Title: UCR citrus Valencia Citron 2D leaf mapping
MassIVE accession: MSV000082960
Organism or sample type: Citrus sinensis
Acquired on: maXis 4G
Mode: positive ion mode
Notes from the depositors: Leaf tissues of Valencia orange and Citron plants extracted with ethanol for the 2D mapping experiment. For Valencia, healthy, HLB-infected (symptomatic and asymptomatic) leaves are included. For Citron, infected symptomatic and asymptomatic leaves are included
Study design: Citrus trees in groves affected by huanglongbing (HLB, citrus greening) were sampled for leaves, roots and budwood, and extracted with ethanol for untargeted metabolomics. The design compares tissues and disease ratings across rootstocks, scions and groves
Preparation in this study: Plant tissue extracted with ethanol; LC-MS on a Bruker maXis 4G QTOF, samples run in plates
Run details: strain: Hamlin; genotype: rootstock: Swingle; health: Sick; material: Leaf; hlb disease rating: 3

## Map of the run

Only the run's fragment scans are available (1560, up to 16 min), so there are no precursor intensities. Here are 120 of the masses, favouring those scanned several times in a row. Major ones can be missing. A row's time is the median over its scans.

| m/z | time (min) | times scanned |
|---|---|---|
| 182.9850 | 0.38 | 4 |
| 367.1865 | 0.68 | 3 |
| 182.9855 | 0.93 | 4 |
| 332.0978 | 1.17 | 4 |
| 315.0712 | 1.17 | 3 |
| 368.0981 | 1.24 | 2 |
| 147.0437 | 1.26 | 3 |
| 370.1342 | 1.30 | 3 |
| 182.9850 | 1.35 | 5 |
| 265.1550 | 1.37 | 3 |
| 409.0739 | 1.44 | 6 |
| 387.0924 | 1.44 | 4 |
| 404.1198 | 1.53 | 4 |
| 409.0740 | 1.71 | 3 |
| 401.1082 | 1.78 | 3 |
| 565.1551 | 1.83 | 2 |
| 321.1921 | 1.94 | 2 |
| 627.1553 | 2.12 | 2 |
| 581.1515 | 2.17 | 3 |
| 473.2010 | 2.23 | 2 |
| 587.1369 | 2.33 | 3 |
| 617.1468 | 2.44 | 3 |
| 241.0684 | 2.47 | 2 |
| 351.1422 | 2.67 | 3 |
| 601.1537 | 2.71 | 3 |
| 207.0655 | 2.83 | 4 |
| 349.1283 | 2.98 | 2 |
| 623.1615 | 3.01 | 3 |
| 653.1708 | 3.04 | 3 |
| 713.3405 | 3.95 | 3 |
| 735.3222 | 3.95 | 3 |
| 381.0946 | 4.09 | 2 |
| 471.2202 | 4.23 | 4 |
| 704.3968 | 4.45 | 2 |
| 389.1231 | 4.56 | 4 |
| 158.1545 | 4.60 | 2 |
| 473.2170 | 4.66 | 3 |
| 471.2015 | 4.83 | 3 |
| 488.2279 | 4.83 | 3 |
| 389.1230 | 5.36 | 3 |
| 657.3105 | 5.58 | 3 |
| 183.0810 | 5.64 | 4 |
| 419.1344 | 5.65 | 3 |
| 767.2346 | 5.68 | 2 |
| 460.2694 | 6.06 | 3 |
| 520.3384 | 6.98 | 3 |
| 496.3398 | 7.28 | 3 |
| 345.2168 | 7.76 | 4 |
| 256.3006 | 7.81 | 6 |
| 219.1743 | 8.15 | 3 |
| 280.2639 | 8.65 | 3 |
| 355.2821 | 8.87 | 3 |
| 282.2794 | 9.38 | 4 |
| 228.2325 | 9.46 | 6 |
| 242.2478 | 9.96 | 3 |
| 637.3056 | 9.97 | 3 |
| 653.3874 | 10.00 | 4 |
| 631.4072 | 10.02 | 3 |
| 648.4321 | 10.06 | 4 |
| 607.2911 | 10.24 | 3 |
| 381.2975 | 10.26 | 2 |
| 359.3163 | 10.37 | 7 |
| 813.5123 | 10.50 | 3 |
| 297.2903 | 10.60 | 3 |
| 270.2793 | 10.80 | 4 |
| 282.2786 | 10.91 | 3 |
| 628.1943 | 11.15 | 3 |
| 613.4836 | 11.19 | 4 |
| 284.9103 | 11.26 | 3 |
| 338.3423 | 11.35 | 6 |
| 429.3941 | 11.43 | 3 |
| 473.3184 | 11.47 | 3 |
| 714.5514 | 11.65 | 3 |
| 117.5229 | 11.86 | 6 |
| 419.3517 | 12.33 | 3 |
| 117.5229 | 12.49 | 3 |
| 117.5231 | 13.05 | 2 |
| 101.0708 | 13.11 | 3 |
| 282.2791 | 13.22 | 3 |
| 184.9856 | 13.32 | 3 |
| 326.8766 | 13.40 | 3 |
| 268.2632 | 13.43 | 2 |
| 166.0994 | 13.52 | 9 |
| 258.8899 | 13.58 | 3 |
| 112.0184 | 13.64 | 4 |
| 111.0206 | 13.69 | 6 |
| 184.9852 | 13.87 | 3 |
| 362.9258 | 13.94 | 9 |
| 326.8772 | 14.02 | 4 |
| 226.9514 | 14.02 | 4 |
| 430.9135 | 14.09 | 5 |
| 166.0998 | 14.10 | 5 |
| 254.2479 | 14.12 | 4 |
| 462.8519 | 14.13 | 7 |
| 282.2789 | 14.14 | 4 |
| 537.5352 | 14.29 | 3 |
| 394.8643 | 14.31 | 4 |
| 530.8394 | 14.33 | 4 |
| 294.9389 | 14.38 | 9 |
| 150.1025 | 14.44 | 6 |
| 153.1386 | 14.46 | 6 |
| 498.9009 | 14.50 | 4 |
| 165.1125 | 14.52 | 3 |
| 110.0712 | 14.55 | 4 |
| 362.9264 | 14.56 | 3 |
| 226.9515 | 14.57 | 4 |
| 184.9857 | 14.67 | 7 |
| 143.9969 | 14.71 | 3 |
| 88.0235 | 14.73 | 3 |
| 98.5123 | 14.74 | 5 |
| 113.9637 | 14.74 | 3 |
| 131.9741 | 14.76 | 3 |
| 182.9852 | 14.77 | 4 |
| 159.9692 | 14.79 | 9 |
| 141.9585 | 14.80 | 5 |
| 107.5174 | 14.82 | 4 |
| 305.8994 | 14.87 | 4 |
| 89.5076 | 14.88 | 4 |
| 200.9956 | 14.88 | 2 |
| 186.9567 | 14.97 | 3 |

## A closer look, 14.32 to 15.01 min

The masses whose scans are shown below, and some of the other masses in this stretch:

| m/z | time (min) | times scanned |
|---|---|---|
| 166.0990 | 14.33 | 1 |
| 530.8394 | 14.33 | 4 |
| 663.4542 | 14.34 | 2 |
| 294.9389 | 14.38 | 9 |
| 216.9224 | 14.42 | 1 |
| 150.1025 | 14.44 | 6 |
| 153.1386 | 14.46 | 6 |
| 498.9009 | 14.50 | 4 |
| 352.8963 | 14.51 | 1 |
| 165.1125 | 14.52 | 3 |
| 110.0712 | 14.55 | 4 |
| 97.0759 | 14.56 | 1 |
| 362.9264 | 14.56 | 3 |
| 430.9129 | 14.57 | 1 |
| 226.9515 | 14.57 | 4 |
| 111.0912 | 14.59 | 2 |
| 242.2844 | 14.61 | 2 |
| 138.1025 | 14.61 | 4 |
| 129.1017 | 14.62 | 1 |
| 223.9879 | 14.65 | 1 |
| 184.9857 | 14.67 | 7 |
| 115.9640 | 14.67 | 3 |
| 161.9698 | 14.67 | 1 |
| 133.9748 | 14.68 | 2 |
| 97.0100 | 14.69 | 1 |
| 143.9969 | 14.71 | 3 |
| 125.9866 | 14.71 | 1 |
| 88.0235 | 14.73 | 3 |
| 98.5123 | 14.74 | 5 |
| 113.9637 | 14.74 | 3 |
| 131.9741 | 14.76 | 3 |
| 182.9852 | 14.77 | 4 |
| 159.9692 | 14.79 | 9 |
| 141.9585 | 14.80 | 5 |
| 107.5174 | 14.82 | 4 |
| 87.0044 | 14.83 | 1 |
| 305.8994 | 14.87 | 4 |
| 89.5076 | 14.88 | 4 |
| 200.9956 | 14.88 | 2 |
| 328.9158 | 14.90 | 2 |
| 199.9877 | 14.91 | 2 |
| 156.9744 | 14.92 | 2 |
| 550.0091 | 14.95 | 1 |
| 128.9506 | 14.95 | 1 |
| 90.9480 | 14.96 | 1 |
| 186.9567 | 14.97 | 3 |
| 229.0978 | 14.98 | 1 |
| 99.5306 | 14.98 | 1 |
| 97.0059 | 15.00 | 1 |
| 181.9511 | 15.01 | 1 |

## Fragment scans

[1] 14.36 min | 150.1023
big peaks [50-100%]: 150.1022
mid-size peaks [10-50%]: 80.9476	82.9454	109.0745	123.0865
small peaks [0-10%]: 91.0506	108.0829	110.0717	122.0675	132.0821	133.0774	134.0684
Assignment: Best ion formula, uncertain: C8H12N3+. A better scan would help confirm this.

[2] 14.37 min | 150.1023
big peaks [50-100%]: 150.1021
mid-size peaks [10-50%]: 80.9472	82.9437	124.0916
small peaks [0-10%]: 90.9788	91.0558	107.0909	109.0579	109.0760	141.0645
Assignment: Best ion formula, uncertain: C8H12N3+. A better scan would help confirm this.

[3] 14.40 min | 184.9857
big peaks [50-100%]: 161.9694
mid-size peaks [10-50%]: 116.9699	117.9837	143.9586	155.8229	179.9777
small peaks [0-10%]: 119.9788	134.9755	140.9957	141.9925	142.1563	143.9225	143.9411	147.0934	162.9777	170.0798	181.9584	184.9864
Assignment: Likely inorganic or metal-containing ion.

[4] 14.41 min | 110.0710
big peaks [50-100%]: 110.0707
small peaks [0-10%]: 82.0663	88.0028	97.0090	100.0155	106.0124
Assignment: Best ion formula, uncertain: C5H8N3+.

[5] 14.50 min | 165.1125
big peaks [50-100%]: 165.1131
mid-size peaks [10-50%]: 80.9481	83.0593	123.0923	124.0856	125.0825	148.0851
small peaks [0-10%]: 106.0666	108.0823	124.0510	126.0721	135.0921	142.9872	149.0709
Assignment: Possibly a dimer of the ion at 83.0593. Mass differences fit NH3 to 148.0851. Small ions: 135.0921 C8H11N2+, 123.0923 C7H11N2+.

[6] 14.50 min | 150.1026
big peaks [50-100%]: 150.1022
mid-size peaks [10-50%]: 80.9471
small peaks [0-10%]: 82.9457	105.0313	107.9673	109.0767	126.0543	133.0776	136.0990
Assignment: Best ion formula, uncertain: C8H12N3+.

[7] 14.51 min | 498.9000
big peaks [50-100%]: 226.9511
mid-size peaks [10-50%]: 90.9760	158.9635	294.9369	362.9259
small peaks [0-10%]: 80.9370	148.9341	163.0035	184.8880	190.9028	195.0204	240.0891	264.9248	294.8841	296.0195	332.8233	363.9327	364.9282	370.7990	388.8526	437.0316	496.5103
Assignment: Likely salt cluster ion.

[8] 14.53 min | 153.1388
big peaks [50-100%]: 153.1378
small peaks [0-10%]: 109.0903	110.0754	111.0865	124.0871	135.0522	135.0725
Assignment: Best ion formula, uncertain: C9H17N2+. A better scan would help confirm this.

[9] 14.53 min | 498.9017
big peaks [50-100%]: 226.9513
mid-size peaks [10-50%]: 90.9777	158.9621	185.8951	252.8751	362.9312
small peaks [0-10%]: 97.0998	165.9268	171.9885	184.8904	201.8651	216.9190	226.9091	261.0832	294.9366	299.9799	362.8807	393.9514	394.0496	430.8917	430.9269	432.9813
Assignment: Likely salt cluster ion.

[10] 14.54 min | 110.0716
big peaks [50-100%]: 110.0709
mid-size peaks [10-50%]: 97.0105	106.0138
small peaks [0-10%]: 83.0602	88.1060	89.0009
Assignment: Ion formula C5H8N3+; adduct and structure open. A better scan would help confirm this.

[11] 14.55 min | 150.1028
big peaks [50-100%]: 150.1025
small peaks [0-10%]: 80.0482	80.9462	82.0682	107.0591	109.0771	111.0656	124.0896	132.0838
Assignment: Best ion formula, uncertain: C8H12N3+.

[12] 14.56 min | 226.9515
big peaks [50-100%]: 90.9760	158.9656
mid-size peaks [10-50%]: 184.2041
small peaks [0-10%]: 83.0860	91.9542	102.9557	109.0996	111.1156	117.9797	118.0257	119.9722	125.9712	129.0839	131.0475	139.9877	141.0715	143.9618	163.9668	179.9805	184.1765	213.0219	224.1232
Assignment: Likely salt cluster ion.

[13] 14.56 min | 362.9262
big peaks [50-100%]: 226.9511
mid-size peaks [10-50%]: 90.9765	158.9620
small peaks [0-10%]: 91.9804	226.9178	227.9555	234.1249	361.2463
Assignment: Likely salt cluster ion.

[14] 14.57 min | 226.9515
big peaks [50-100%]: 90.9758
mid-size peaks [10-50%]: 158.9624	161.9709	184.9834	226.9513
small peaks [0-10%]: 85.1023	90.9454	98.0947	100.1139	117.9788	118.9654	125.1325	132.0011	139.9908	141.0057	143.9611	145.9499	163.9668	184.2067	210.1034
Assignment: Likely salt cluster ion.

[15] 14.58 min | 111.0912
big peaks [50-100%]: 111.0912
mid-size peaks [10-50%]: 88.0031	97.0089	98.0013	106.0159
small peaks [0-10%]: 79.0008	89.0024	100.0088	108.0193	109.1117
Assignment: Best ion formula, uncertain: C6H11N2+. A better scan would help confirm this.

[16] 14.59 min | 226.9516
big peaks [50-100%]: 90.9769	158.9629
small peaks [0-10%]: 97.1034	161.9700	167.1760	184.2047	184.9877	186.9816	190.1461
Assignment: Likely salt cluster ion.

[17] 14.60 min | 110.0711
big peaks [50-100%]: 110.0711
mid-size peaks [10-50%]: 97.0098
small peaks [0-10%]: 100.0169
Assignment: Ion formula C5H8N3+; adduct and structure open. A better scan would help confirm this.

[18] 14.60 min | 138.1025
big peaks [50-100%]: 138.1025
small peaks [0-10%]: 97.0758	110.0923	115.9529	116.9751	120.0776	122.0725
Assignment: Best ion formula, uncertain: C7H12N3+.

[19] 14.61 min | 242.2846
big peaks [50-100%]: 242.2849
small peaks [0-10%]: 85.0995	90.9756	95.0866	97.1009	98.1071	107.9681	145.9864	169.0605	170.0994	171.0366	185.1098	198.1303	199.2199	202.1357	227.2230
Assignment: Best ion formula, uncertain: C16H36N+.

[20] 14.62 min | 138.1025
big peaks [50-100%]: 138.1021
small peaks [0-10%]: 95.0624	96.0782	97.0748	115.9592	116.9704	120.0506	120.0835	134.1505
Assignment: Best ion formula, uncertain: C7H12N3+.

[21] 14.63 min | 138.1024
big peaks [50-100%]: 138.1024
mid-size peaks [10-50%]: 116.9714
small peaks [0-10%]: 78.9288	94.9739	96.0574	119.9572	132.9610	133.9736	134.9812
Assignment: Best ion formula, uncertain: C7H12N3+.

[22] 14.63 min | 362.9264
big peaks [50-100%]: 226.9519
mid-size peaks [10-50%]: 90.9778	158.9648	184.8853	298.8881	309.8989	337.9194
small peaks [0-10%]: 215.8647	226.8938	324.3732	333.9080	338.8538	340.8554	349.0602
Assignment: Likely salt cluster ion.

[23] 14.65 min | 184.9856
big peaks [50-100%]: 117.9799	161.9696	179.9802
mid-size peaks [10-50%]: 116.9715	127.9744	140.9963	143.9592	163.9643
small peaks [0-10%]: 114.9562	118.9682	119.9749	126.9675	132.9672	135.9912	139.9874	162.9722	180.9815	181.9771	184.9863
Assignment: Likely inorganic or metal-containing ion.

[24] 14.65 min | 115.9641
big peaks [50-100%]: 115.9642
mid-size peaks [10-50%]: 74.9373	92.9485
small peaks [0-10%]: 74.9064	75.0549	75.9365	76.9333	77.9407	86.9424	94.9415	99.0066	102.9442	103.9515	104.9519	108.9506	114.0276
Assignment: Likely inorganic or metal-containing ion.

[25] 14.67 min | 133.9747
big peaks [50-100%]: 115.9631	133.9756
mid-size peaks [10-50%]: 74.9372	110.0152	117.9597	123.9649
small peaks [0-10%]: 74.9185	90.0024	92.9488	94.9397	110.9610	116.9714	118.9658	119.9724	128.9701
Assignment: Likely inorganic or metal-containing ion.

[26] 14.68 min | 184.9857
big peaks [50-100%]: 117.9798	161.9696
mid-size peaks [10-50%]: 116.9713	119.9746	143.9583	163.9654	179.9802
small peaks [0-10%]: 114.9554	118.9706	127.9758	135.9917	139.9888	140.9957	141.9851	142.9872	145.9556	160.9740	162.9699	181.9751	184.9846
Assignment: Likely inorganic or metal-containing ion.

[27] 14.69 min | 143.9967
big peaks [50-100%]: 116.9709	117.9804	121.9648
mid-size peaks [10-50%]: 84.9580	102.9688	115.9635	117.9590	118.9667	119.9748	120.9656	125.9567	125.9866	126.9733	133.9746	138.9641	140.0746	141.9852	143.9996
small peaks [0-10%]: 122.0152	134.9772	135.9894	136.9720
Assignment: Likely inorganic or metal-containing ion.

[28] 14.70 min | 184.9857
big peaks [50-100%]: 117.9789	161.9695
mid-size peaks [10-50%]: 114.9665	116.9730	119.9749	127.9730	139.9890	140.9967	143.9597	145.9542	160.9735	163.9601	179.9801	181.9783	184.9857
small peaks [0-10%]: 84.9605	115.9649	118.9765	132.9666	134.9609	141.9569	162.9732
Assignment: Likely inorganic or metal-containing ion.

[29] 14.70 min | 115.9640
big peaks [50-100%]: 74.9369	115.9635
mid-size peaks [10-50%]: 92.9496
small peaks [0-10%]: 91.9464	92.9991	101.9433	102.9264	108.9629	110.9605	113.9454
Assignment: Likely inorganic or metal-containing ion.

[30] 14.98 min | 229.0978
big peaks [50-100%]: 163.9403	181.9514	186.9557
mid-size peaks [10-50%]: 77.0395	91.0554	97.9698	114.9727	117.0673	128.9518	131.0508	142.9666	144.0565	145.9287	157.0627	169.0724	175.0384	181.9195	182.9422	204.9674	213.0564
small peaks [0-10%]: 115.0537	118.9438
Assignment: Small ions: 115.0537 C9H7+.

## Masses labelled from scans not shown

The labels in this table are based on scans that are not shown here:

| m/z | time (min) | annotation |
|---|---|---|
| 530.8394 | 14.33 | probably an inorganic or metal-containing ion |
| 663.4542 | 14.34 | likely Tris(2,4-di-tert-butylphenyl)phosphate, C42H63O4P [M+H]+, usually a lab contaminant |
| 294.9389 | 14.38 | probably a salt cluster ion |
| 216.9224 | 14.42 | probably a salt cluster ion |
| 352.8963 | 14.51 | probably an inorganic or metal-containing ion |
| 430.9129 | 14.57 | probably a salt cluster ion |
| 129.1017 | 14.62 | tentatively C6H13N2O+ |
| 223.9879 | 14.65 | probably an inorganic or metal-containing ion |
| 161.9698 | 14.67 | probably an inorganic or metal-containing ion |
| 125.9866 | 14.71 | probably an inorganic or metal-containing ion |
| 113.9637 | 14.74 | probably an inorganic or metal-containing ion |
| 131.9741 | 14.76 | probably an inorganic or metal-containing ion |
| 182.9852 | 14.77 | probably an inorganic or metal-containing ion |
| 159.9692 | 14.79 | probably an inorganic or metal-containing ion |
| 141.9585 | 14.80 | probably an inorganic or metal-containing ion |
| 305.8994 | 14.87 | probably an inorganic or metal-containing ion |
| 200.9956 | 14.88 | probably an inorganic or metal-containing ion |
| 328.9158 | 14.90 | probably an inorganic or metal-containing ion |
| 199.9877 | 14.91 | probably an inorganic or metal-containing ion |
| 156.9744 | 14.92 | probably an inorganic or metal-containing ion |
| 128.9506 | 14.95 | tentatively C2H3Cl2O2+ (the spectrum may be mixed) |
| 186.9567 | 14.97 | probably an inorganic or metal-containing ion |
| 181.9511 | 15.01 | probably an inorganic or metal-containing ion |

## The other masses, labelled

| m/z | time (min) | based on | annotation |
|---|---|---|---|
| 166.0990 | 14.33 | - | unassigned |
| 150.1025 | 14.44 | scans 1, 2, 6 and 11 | tentatively C8H12N3+ |
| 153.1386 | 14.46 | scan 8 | tentatively C9H17N2+ |
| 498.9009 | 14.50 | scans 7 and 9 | probably a salt cluster ion |
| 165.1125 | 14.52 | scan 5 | unassigned |
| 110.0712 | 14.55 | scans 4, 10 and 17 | tentatively C5H8N3+ |
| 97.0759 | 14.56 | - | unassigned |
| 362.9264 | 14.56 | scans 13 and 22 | probably a salt cluster ion |
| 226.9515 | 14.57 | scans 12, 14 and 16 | probably a salt cluster ion |
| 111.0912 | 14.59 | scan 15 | tentatively C6H11N2+ |
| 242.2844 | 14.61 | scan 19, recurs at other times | tentatively C16H36N+ (perhaps background, or a peak's tail) |
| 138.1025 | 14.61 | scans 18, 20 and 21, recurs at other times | tentatively C7H12N3+ (perhaps background, or a peak's tail) |
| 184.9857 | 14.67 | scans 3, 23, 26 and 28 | probably an inorganic or metal-containing ion |
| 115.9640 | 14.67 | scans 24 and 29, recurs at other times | probably an inorganic or metal-containing ion (perhaps background, or a peak's tail) |
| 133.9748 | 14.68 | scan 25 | probably an inorganic or metal-containing ion |
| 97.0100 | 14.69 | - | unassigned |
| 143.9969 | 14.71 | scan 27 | probably an inorganic or metal-containing ion |
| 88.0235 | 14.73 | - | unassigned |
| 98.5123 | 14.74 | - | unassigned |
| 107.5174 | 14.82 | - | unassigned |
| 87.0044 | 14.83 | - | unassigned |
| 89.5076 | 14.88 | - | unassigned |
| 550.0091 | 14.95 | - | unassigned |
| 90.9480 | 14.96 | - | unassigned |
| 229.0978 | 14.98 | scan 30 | unassigned |
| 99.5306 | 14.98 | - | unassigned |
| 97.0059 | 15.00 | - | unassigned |